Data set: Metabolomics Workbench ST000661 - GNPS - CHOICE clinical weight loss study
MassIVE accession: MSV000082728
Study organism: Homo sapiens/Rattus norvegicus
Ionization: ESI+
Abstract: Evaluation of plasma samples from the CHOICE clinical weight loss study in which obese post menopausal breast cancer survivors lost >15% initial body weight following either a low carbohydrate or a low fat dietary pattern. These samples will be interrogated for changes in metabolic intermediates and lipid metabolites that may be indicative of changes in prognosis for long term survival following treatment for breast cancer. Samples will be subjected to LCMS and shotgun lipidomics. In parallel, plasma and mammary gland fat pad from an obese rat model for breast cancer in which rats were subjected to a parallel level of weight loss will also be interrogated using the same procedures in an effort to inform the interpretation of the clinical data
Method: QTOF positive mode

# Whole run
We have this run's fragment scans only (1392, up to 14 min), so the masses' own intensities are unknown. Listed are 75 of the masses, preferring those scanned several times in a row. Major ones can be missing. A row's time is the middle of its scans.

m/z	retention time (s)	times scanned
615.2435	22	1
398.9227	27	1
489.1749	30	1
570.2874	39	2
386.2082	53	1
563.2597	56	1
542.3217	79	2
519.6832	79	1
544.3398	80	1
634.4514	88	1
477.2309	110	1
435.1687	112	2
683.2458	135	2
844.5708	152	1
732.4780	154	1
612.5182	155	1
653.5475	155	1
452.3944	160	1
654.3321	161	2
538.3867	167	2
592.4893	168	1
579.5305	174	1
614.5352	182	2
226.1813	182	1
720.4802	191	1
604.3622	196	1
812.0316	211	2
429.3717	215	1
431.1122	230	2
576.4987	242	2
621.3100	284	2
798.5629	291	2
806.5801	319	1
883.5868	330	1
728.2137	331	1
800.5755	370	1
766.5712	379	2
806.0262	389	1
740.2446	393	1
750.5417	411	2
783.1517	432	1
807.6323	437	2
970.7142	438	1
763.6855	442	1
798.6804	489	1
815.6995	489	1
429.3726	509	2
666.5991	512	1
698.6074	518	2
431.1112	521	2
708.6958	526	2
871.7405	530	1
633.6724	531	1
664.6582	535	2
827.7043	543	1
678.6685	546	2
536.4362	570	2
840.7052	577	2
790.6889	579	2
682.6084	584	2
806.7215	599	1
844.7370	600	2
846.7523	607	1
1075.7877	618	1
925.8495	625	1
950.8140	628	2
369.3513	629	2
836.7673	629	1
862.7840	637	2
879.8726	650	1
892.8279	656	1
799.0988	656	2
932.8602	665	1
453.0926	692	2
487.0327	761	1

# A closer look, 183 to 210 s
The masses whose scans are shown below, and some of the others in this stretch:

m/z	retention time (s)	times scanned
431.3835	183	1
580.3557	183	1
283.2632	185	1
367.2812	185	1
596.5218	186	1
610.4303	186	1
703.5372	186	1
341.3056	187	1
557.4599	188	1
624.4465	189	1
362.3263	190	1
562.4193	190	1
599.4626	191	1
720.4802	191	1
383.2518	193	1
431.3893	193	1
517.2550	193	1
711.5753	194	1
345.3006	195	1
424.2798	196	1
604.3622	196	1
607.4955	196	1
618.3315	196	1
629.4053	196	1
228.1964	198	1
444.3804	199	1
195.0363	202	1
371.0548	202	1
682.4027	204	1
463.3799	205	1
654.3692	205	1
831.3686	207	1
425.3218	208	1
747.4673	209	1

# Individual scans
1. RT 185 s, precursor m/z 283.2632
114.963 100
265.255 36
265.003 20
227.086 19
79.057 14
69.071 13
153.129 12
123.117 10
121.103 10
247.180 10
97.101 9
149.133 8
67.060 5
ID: Ion formula probably C18H35O2+. Some main peaks are unassigned, so the spectrum may be mixed.

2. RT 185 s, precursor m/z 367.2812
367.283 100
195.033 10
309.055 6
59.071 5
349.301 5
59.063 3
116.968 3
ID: Ion formula probably C20H40NaO4+. Another ion of the same compound would help confirm this.

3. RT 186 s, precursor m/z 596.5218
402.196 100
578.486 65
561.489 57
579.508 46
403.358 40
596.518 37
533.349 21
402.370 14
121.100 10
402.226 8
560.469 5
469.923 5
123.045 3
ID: Ion formula probably C36H70NO5+.

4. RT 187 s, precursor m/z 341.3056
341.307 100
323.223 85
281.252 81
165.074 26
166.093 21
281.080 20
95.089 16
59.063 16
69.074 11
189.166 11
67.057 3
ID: Ion formula probably C21H41O3+. A better scan would help confirm this.

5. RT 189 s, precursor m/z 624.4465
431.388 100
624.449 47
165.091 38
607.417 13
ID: Ion C35H62NO8+, likely [M+NH4]+ of C35H58O8; structure open. Confidence 1.00. Likely class: Prenol lipids.
Structure candidates for C35H58O8 [M+NH4]+, most likely first: Cc1c(C)c2c(c(C)c1OC1OC(C(=O)O)C(O)C(O)C1O)CCC(C)(CCCC(C)CCCC(C)CCCC(C)C)O2 (in silico) (23%) | none of these (77%)
Fragment ions: 165.091: C10H13O2+ | 431.388: C29H51O2+ | 624.449: precursor

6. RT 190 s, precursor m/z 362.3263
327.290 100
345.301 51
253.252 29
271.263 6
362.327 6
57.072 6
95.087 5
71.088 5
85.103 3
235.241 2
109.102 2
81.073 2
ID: Probably MG 17:0, C20H40O4, as [M+NH4]+. Confidence 0.83.
Fragment ions: 253.252: C17H33O+ | 271.263: C17H35O2+ (loss of C3H9NO2) | 327.290: C20H39O3+ (loss of H2O + NH3) | 345.301: C20H41O4+ (loss of NH3) | 362.327: precursor

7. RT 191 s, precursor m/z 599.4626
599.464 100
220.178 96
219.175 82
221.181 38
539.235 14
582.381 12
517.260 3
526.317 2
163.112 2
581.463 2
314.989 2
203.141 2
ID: Ion formula probably C36H64NaO5+. Another ion of the same compound would help confirm this.

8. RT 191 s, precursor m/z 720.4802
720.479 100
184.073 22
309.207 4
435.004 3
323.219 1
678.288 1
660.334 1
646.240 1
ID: Ion C37H71NO10P+, likely [M+H]+ of C37H70NO10P; structure open. Confidence 0.75. Likely class: Glycerophospholipids. A better scan would help confirm this.
Fragment ions: 184.073: C5H15NO4P+ | 309.207: C18H29O4+ | 720.479: precursor

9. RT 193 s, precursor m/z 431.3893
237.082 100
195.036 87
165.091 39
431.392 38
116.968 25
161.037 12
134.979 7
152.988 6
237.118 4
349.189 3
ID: Ion formula probably C29H51O2+. Some main peaks are unassigned, so the spectrum may be mixed.

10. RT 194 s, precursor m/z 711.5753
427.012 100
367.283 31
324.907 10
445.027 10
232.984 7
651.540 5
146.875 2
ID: Appears at about the same time as scan 6, and together they fit one molecule, C20H40O4, as [M+NH4]+ there and [2M+Na]+ here. So this ion is probably C40H80NaO8+.

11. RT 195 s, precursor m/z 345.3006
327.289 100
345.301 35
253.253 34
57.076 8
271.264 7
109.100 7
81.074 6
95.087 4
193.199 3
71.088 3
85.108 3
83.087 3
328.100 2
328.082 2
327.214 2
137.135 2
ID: Tentatively the lipid MG 17:0 (C20H40O4, [M+H]+). A better scan would help confirm this. Confidence 0.69.
Fragment ions: 253.253: C17H33O+ (loss of C3H8O3) | 271.264: C17H35O2+ (loss of C3H6O2) | 327.289: C20H39O3+ (loss of H2O) | 345.301: precursor

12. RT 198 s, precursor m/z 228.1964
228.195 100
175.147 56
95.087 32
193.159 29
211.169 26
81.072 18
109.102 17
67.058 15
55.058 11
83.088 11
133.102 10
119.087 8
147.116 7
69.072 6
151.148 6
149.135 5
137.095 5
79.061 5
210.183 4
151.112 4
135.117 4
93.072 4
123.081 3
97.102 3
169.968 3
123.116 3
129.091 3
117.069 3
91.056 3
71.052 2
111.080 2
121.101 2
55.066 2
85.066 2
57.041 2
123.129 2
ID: The ion is C13H26NO2+. Confidence 1.00. Likely class: Fatty Acyls.
Fragment ions: 95.087: C7H11+ | 97.102: C7H13+ | 109.102: C8H13+ | 123.081: C8H11O+ | 123.116: C9H15+ | 129.091: C7H13O2+ (loss of C6H13N) | 133.102: C10H13+ | 135.117: C10H15+ | 151.112: C10H15O+ | 151.148: C11H19+ (loss of C2H7NO2) | 175.147: C13H19+ (loss of 2 H2O + NH3) | 193.159: C13H21O+ (loss of H2O + NH3) | 211.169: C13H23O2+ (loss of NH3) | 228.195: precursor

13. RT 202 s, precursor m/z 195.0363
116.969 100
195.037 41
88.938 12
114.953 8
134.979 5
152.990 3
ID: Reads as inorganic or metal-containing ion. Confidence 0.80.

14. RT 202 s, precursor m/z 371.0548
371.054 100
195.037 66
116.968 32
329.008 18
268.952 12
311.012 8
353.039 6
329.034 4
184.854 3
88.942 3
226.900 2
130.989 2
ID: Reads as metal adduct ion. Confidence 0.78.

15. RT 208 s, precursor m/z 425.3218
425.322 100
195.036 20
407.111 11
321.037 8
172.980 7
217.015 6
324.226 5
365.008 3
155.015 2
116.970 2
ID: The ion is C23H46NaO5+. Another ion of the same compound would help confirm this.

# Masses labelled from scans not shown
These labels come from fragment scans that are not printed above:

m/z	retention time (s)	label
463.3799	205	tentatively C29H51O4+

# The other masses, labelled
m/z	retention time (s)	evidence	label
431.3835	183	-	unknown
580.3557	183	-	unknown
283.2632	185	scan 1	tentatively C18H35O2+ (the spectrum may be mixed)
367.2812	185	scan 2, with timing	probably [M+Na]+ of the molecule that gives 362.3263 (likely MG 17:0)
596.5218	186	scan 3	tentatively C36H70NO5+
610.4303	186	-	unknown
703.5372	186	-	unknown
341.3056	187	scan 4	tentatively C21H41O3+
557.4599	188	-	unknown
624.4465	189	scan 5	probably C35H58O8 [M+NH4]+
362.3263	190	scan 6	likely MG 17:0, C20H40O4 [M+NH4]+
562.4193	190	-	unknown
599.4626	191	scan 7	tentatively C36H64NaO5+
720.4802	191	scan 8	probably C37H70NO10P [M+H]+
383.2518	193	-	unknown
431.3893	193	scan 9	tentatively C29H51O2+ (the spectrum may be mixed)
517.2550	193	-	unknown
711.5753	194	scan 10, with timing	probably [2M+Na]+ of the molecule that gives 362.3263 (likely MG 17:0)
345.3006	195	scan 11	tentatively MG 17:0, C20H40O4 [M+H]+
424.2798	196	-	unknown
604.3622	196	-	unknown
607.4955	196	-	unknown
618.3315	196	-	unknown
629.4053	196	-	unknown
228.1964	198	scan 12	C13H26NO2+
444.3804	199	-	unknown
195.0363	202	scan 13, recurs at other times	probably an inorganic or metal-containing ion (perhaps background, or a peak's tail)
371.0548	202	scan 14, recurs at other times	probably a metal adduct ion (perhaps background, or a peak's tail)
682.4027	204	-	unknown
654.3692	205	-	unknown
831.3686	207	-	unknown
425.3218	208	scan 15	probably C23H46NaO5+
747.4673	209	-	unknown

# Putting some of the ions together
- At 190 s, 3 masses probably come from one molecule, likely MG 17:0 (C20H40O4): 362.3263 [M+NH4]+, 367.2812 [M+Na]+ and 711.5753 [2M+Na]+.